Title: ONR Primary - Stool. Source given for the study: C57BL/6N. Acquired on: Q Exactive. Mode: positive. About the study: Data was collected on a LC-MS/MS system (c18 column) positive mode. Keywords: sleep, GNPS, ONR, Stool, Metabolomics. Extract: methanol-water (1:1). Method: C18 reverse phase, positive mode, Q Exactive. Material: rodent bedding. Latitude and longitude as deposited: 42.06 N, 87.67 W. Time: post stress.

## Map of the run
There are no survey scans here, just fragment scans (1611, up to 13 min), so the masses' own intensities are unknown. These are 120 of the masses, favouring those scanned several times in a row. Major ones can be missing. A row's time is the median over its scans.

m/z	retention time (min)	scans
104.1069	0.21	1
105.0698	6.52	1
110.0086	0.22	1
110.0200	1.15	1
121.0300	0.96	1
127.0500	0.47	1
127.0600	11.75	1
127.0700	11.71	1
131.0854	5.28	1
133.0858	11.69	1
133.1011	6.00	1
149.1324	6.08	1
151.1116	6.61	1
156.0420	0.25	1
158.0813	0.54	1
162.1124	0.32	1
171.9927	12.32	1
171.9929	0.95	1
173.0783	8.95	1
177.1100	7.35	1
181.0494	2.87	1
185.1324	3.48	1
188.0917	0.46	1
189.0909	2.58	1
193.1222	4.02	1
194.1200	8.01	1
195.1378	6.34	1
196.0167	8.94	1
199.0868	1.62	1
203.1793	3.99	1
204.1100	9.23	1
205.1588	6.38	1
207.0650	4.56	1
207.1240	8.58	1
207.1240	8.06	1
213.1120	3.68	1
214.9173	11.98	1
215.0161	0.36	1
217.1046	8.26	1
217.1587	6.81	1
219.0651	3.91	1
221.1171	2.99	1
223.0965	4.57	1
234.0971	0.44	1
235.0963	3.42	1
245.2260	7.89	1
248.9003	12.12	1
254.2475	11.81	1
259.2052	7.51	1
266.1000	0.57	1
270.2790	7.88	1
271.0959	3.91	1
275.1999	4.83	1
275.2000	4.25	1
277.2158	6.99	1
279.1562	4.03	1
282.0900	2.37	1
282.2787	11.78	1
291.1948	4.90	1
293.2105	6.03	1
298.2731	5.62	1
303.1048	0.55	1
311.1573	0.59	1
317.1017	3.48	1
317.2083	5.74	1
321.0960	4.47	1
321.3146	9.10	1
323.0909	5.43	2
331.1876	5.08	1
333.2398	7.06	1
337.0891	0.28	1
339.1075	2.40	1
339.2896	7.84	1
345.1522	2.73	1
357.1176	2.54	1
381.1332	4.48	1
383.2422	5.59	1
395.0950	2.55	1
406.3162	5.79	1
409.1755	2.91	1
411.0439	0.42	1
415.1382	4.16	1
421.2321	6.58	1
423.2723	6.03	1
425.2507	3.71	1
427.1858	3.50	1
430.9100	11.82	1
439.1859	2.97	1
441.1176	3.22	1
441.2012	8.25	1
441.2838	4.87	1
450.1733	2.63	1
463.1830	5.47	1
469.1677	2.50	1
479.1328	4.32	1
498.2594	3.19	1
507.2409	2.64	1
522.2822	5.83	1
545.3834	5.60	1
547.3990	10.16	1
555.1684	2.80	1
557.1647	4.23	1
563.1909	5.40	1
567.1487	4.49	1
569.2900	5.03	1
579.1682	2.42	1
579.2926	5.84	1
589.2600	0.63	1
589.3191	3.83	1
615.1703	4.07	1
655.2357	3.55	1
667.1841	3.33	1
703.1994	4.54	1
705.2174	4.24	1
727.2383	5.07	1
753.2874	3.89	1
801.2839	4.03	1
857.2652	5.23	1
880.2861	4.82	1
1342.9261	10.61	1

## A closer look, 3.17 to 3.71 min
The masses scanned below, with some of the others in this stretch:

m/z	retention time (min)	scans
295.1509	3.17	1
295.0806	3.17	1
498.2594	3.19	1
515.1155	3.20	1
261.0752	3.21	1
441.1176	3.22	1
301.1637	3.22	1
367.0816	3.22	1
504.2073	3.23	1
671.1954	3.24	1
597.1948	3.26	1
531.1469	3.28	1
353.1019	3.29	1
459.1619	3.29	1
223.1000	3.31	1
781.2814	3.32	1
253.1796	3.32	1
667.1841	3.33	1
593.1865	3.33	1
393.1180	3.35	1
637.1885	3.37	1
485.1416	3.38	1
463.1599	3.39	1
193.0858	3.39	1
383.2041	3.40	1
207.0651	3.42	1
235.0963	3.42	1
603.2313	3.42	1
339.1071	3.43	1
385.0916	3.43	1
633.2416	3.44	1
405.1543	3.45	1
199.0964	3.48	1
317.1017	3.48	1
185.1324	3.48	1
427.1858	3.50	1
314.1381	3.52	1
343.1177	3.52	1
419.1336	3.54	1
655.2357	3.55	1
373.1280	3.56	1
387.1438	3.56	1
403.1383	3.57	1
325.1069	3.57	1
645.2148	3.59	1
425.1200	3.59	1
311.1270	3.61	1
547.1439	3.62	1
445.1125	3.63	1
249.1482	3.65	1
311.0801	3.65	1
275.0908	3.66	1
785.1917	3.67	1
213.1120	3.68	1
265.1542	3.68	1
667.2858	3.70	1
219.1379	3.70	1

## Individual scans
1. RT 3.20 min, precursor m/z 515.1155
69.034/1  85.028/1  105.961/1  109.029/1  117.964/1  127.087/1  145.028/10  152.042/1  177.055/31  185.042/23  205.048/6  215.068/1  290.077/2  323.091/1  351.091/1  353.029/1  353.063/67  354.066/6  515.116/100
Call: C23H24NaO12+; most likely C23H24O12 as [M+Na]+. No structure assigned. Estimated probability 0.95.
Peak formulas, by exact mass: 145.028 C9H5O2+; 177.055 C10H9O3+; 185.042 C6H10NaO5+; 205.048 C9H10NaO4+; 353.063 C17H14NaO7+ (C6H10O5 lost); 515.116 precursor

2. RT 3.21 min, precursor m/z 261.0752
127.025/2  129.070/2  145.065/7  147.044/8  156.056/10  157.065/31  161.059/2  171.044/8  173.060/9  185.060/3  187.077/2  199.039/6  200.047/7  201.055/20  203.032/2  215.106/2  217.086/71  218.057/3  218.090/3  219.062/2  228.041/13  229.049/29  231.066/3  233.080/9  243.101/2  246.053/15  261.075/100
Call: C14H13O5+; most likely C14H12O5 as [M+H]+. No structure assigned. Estimated probability 0.96.
Candidates for C14H12O5 [M+H]+, with the chance of each: COc1cc2cc3c(cc2c(OC)c1O)COC3=O, p=0.14; not listed, p=0.86
Peak formulas, by exact mass: 145.065 C10H9O+ (C4H4O4 lost); 147.044 C9H7O2+ (C5H6O3 lost); 156.056 C11H8O+•; 157.065 C11H9O+ (C3H4O4 lost); 171.044 C11H7O2+ (C3H6O3 lost); 173.060 C11H9O2+ (C3H4O3 lost); 185.060 C12H9O2+ (C2H4O3 lost); 199.039 C12H7O3+ (C2H6O2 lost); 201.055 C12H9O3+ (C2H4O2 lost); 217.086 C13H13O3+ (CO2 lost); 228.041 C13H8O4+•; 229.049 C13H9O4+ (CH4O lost); 231.066 C13H11O4+ (CH2O lost); 233.080 C13H13O4+ (CO lost); 246.053 C13H10O5+•; 261.075 precursor

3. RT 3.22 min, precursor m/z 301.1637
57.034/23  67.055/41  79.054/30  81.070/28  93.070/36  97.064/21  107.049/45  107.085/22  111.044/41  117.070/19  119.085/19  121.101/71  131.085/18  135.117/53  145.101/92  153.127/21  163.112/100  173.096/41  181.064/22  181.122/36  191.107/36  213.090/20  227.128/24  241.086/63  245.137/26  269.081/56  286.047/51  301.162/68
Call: Ion formula C15H25O6+; adduct and structure open. Estimated probability 0.96.
Peak formulas, by exact mass: 57.034 C3H5O+; 67.055 C5H7+; 79.054 C6H7+; 81.070 C6H9+; 93.070 C7H9+; 97.064 C6H9O+; 107.049 C7H7O+ (C8H18O5 lost); 107.085 C8H11+ (C7H14O6 lost); 111.044 C6H7O2+ (C9H18O4 lost); 117.070 C9H9+; 119.085 C9H11+ (C6H14O6 lost); 121.101 C9H13+ (C6H12O6 lost); 131.085 C10H11+; 135.117 C10H15+ (C5H10O6 lost); 145.101 C11H13+; 153.127 C10H17O+ (C5H8O5 lost); 163.112 C11H15O+ (C4H10O5 lost); 173.096 C12H13O+; 181.122 C11H17O2+ (C4H8O4 lost); 191.107 C12H15O2+; 213.090 C14H13O2+; 227.128 C12H19O4+ (C3H6O2 lost); 301.162 precursor

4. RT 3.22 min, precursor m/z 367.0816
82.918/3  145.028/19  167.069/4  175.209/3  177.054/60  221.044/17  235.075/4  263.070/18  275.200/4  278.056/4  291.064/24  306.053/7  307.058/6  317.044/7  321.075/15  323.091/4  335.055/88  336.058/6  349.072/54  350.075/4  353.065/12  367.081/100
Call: C20H15O7+; most likely C20H14O7 as [M+H]+. No structure assigned. Estimated probability 0.85.
Peak formulas, by exact mass: 145.028 C9H5O2+; 177.054 C10H9O3+ (C10H6O4 lost); 221.044 C11H9O5+ (C9H6O2 lost); 235.075 C16H11O2+ (C4H4O5 lost); 263.070 C17H11O3+ (C3H4O4 lost); 291.064 C18H11O4+ (C2H4O3 lost); 321.075 C19H13O5+ (CH2O2 lost); 323.091 C19H15O5+ (CO2 lost); 335.055 C19H11O6+ (CH4O lost); 353.065 C19H13O7+ (CH2 lost); 367.081 precursor

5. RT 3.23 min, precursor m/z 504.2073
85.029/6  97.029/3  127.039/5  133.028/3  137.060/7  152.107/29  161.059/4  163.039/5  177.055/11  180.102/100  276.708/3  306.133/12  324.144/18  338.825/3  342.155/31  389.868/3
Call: Neutral losses: C6H10O5 to 342.155, C6H12O6 to 324.144, C12H20O10 to 180.102. Candidate ion formulas, none certain: C22H34NO12+, score 0.89. The first would be C22H30O12 as [M+NH4]+. Under C22H34NO12+: fragment formulas: 342.155 C16H24NO7+, 324.144 C16H22NO6+, 306.133 C16H20NO5+, 180.102 C10H14NO2+, 177.055 C10H9O3+, 163.039 C9H7O3+, 152.107 C9H14NO+, 137.060 C8H9O2+, 127.039 C6H7O3+, 85.029 C4H5O2+.

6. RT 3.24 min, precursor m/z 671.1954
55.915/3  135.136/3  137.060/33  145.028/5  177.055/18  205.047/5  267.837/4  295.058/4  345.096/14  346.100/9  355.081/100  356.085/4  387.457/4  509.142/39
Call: Ion formula C33H35O15+; adduct and structure open. Estimated probability 1.00.
Peak formulas, by exact mass: 137.060 C8H9O2+; 145.028 C9H5O2+; 177.055 C10H9O3+; 345.096 C18H17O7+; 355.081 C19H15O7+

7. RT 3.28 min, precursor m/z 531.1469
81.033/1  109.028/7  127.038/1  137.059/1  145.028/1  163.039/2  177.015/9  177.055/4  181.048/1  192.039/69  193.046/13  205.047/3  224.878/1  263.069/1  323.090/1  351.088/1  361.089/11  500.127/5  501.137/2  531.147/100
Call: C24H28NaO12+; most likely C24H28O12 as [M+Na]+. No structure assigned. Estimated probability 0.98.
Candidates for C24H28O12 [M+Na]+, with the chance of each: COc1cc(C=CC(=O)OCC2OC(Oc3c(OC)cc(O)cc3OC)C(O)C(O)C2O)ccc1O (in silico), p=0.16; not listed, p=0.84
Peak formulas, by exact mass: 109.028 C6H5O2+; 177.015 C7H6NaO4+; 177.055 C10H9O3+; 192.039 C8H9NaO4+•; 193.046 C8H10NaO4+; 205.047 C9H10NaO4+; 361.089 C16H18NaO8+ (C8H10O4 lost); 531.147 precursor

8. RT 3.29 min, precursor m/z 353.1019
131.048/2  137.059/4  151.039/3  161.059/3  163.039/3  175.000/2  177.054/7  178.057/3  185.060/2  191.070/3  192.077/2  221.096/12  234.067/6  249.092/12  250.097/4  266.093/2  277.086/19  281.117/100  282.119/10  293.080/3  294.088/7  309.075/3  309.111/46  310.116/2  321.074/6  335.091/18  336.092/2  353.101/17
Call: Ion formula C20H17O6+; adduct and structure open. Estimated probability 0.97.
Peak formulas, by exact mass: 177.054 C10H9O3+ (C10H8O3 lost); 221.096 C16H13O+ (C4H4O5 lost); 277.086 C18H13O3+ (C2H4O3 lost); 281.117 C18H17O3+ (C2O3 lost); 309.111 C19H17O4+ (CO2 lost); 335.091 C20H15O5+ (H2O lost); 353.101 precursor

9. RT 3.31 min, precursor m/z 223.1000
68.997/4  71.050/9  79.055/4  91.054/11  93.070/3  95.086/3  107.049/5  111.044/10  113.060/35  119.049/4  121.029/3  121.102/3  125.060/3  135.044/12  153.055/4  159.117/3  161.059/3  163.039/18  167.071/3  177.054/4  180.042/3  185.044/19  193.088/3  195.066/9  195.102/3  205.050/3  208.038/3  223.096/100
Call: Fragments with one fitting formula: 159.117 C12H15+, 121.102 C9H13+, 95.086 C7H11+, 93.070 C7H9+, 91.054 C7H7+, 79.055 C6H7+, 71.050 C4H7O+.

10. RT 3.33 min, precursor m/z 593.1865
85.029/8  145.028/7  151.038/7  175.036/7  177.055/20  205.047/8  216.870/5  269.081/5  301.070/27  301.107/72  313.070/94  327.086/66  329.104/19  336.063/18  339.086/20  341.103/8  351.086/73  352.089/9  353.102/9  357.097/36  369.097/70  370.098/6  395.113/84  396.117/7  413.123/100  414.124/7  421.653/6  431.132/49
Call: C28H33O14+; most likely C28H32O14 as [M+H]+. No structure assigned. Estimated probability 0.96. Likely class: Flavonoids.
Candidates for C28H32O14 [M+H]+, with the chance of each: COc1cc(-c2cc(=O)c3c(O)c(C4CC(O)C(O)C(C)O4)c(OC4OC(CO)C(O)C(O)C4O)cc3o2)ccc1O, p=0.18; Torosaflavone B 3'-O-glucopyranoside, COc1ccc(-c2cc(=O)c3c(O)c(C4CC(O)C(O)C(C)O4)c(O)cc3o2)cc1OC1OC(CO)C(O)C(O)C1O, p=0.05; not listed, p=0.77
Peak formulas, by exact mass: 85.029 C4H5O2+; 145.028 C9H5O2+; 151.038 C8H7O3+; 177.055 C10H9O3+; 269.081 C16H13O4+; 301.070 C16H13O6+; 301.107 C17H17O5+; 313.070 C17H13O6+; 327.086 C18H15O6+; 336.063 C19H12O6+•; 339.086 C19H15O6+; 341.103 C19H17O6+; 351.086 C20H15O6+; 353.102 C20H17O6+; 357.097 C19H17O7+; 369.097 C20H17O7+; 395.113 C22H19O7+ (C6H14O7 lost); 413.123 C22H21O8+ (C6H12O6 lost); 431.132 C22H23O9+ (C6H10O5 lost)

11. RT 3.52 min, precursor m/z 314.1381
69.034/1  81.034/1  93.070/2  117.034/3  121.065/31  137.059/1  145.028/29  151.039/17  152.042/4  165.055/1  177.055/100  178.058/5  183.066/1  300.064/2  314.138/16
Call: Ion formula C18H20NO4+; adduct and structure open. Estimated probability 1.00. Likely class: Phenols.
Peak formulas, by exact mass: 121.065 C8H9O+ (C10H11NO3 lost); 145.028 C9H5O2+ (C9H15NO2 lost); 151.039 C8H7O3+ (C10H13NO lost); 177.055 C10H9O3+ (C8H11NO lost); 314.138 precursor

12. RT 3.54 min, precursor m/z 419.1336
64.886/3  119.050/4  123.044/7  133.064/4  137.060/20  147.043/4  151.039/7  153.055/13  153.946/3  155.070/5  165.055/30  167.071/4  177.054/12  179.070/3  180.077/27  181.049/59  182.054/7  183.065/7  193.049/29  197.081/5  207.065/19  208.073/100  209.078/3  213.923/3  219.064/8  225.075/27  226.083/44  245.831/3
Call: C21H23O9+; most likely C21H22O9 as [M+H]+. No structure assigned. Estimated probability 0.98. Likely class: Organooxygen compounds.
Candidates for C21H22O9 [M+H]+, with the chance of each: COc1cc(C=CC(=O)O)ccc1OC(CO)C(=O)c1cc(OC)c(O)c(OC)c1 (in silico), p=0.15; not listed, p=0.85
Peak formulas, by exact mass: 123.044 C7H7O2+; 137.060 C8H9O2+; 147.043 C9H7O2+; 151.039 C8H7O3+; 153.055 C8H9O3+; 155.070 C8H11O3+; 165.055 C9H9O3+; 177.054 C10H9O3+; 180.077 C10H12O3+•; 181.049 C9H9O4+; 183.065 C9H11O4+; 193.049 C10H9O4+; 197.081 C10H13O4+; 207.065 C11H11O4+; 208.073 C11H12O4+•; 225.075 C11H13O5+ (C10H10O4 lost); 226.083 C11H14O5+•

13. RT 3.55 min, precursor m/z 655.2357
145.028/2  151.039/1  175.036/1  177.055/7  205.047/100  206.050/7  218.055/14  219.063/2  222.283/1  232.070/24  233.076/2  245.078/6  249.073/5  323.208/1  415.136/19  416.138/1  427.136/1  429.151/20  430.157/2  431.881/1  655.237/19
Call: C32H40NaO13+; most likely C32H40O13 as [M+Na]+. No structure assigned. Estimated probability 0.98.
Candidates for C32H40O13 [M+Na]+, with the chance of each: COc1cc(C(O)C(CO)Oc2c(OC)cc(C(O)C(CO)Oc3c(OC)cc(C=CCO)cc3OC)cc2OC)ccc1O (in silico), p=0.08; COc1cc(C(O)C(CO)Oc2c(OC)cc(C=CCO)cc2OC)ccc1OC(CO)C(O)c1cc(OC)c(O)c(OC)c1 (in silico), p=0.03; not listed, p=0.89
Peak formulas, by exact mass: 177.055 C10H9O3+; 205.047 C9H10NaO4+; 218.055 C10H11NaO4+•; 232.070 C11H13NaO4+•; 245.078 C12H14NaO4+; 249.073 C11H14NaO5+; 415.136 C20H24NaO8+; 429.151 C21H26NaO8+; 655.237 precursor

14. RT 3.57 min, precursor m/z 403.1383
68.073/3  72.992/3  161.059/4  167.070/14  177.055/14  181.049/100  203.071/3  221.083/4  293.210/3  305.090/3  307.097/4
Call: Ion formula C21H23O8+; adduct and structure open. Estimated probability 0.99.
Peak formulas, by exact mass: 167.070 C9H11O3+; 177.055 C10H9O3+; 181.049 C9H9O4+

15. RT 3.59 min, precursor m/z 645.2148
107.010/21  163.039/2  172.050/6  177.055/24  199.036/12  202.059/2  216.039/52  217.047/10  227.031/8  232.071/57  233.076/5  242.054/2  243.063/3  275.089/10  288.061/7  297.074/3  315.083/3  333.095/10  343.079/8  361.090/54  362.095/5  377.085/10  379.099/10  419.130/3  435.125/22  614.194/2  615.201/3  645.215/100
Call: C30H38NaO14+; most likely C30H38O14 as [M+Na]+. No structure assigned. Estimated probability 1.00.
Peak formulas, by exact mass: 107.010 C4H4NaO2+; 172.050 C9H9NaO2+•; 177.055 C10H9O3+; 199.036 C10H8NaO3+; 216.039 C10H9NaO4+•; 217.047 C10H10NaO4+; 227.031 C11H8NaO4+; 232.071 C11H13NaO4+•; 243.063 C12H12NaO4+; 275.089 C13H16NaO5+; 288.061 C13H13NaO6+•; 297.074 C15H14NaO5+; 315.083 C15H16NaO6+; 333.095 C15H18NaO7+; 343.079 C16H16NaO7+; 361.090 C16H18NaO8+; 377.085 C16H18NaO9+; 379.099 C16H20NaO9+; 419.130 C19H24NaO9+; 435.125 C19H24NaO10+; 645.215 precursor

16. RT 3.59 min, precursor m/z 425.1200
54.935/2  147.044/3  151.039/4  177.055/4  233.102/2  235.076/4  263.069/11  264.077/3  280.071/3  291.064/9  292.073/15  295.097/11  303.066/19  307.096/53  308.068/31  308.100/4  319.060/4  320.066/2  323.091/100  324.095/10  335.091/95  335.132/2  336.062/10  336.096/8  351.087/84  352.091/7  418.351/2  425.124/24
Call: Ion formula C21H22NaO8+; adduct and structure open. Another ion of the same compound would help confirm this. Estimated probability 0.97.
Peak formulas, by exact mass: 177.055 C10H9O3+; 235.076 C16H11O2+ (C5H11NaO6 lost); 291.064 C18H11O4+; 292.073 C18H12O4+•; 295.097 C18H15O4+ (C3H7NaO4 lost); 303.066 C19H11O4+; 307.096 C19H15O4+; 308.068 C18H12O5+•; 323.091 C19H15O5+; 335.091 C20H15O5+; 351.087 C20H15O6+; 425.124 precursor

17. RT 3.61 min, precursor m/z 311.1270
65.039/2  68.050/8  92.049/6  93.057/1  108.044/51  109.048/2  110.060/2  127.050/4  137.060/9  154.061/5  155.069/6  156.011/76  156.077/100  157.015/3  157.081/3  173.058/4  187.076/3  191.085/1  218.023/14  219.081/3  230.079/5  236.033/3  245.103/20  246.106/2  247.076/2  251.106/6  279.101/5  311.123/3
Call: Best ion formula, uncertain: C19H19O4+. This scan alone may not settle the call.

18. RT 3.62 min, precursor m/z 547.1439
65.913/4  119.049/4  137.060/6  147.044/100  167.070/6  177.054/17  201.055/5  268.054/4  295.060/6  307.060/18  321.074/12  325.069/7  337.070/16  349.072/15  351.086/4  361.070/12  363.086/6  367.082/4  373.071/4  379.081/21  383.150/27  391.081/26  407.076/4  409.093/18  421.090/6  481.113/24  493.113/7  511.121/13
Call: Ion formula C26H27O13+; adduct and structure open. Estimated probability 0.97.
Peak formulas, by exact mass: 119.049 C8H7O+; 137.060 C8H9O2+; 147.044 C9H7O2+; 167.070 C9H11O3+; 177.054 C10H9O3+; 201.055 C12H9O3+; 295.060 C17H11O5+; 307.060 C18H11O5+; 321.074 C19H13O5+; 337.070 C19H13O6+; 363.086 C21H15O6+ (C5H12O7 lost); 367.082 C20H15O7+ (C6H12O6 lost); 379.081 C21H15O7+ (C5H12O6 lost); 383.150 C22H23O6+ (C4H4O7 lost); 409.093 C22H17O8+ (C4H10O5 lost); 481.113 C25H21O10+; 493.113 C26H21O10+ (3 H2O lost)

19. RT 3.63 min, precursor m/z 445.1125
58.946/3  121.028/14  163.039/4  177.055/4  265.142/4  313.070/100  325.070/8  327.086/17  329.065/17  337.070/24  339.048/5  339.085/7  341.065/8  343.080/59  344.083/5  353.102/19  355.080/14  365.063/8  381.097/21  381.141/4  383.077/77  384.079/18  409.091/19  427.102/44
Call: Ion formula C22H21O10+; adduct and structure open. Estimated probability 1.00. Likely class: Flavonoids.
Peak formulas, by exact mass: 121.028 C7H5O2+; 163.039 C9H7O3+; 177.055 C10H9O3+; 313.070 C17H13O6+ (C5H8O4 lost); 325.070 C18H13O6+ (C4H8O4 lost); 327.086 C18H15O6+ (C4H6O4 lost); 329.065 C17H13O7+ (C5H8O3 lost); 337.070 C19H13O6+ (C3H8O4 lost); 339.048 C18H11O7+ (C4H10O3 lost); 341.065 C18H13O7+ (C4H8O3 lost); 343.080 C18H15O7+ (C4H6O3 lost); 353.102 C20H17O6+ (C2H4O4 lost); 355.080 C19H15O7+ (C3H6O3 lost); 381.097 C21H17O7+ (CH2O2 + H2O lost); 383.077 C20H15O8+ (C2H6O2 lost); 409.091 C22H17O8+ (2 H2O lost); 427.102 C22H19O9+ (H2O lost)

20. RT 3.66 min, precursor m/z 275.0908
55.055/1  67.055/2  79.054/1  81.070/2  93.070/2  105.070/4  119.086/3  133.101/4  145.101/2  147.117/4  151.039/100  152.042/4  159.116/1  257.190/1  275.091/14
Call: C15H15O5+; most likely C15H14O5 as [M+H]+. No structure assigned. Estimated probability 0.82.
Peak formulas, by exact mass: 105.070 C8H9+ (C7H6O5 lost); 151.039 C8H7O3+ (C7H8O2 lost); 275.091 precursor

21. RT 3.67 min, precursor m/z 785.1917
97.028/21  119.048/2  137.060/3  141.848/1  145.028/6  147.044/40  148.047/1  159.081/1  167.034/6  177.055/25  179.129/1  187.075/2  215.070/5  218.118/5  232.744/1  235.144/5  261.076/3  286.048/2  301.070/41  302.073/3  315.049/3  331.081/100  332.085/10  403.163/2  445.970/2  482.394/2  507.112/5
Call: C37H37O19+; most likely C37H36O19 as [M+H]+. No structure assigned. Estimated probability 0.91. Likely class: Flavonoids.
Peak formulas, by exact mass: 97.028 C5H5O2+; 145.028 C9H5O2+; 147.044 C9H7O2+; 167.034 C8H7O4+; 177.055 C10H9O3+; 215.070 C13H11O3+; 301.070 C16H13O6+; 331.081 C17H15O7+; 507.112 C23H23O13+

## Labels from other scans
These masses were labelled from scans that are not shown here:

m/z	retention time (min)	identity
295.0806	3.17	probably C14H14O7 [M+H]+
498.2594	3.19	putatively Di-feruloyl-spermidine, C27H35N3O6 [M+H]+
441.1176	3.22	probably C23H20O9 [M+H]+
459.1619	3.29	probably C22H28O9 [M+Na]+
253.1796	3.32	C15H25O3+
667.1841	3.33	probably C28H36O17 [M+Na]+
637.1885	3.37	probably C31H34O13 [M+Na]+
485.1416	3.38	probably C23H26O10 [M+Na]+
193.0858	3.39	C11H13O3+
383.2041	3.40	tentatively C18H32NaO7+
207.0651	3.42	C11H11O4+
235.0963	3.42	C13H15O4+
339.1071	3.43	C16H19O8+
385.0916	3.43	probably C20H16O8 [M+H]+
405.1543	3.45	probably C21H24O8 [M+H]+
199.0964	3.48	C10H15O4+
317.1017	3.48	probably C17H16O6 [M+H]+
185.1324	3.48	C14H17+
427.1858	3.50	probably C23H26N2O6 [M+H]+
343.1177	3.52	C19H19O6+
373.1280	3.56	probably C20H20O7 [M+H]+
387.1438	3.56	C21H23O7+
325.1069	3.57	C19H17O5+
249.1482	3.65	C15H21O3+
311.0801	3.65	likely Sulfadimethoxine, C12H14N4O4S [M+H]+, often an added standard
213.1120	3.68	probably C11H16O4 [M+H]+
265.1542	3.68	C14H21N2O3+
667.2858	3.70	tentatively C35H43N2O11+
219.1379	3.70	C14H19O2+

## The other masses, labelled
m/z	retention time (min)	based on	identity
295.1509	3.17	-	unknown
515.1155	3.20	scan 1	probably C23H24O12 [M+Na]+
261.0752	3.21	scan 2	probably C14H12O5 [M+H]+
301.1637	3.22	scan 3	C15H25O6+
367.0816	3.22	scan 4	probably C20H14O7 [M+H]+
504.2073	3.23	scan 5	unknown
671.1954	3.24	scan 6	C33H35O15+
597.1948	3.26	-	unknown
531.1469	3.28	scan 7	probably C24H28O12 [M+Na]+
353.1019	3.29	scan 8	C20H17O6+
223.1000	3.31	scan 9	unknown
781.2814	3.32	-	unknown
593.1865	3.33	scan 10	probably C28H32O14 [M+H]+
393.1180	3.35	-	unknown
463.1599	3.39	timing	probably [M+H]+ of the molecule that gives 485.1416 (C23H26O10)
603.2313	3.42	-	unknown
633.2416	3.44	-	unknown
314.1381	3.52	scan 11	C18H20NO4+
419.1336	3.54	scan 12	probably C21H22O9 [M+H]+
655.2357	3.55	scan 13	probably C32H40O13 [M+Na]+
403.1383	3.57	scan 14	C21H23O8+
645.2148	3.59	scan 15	probably C30H38O14 [M+Na]+
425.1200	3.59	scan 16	probably C21H22NaO8+
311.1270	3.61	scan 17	tentatively C19H19O4+
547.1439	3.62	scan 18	C26H27O13+
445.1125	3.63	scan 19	C22H21O10+
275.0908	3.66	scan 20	probably C15H14O5 [M+H]+
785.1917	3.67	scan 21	probably C37H36O19 [M+H]+

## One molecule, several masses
- At 3.38 min, 2 masses probably come from one molecule, C23H26O10: 485.1416 [M+Na]+ and 463.1599 [M+H]+.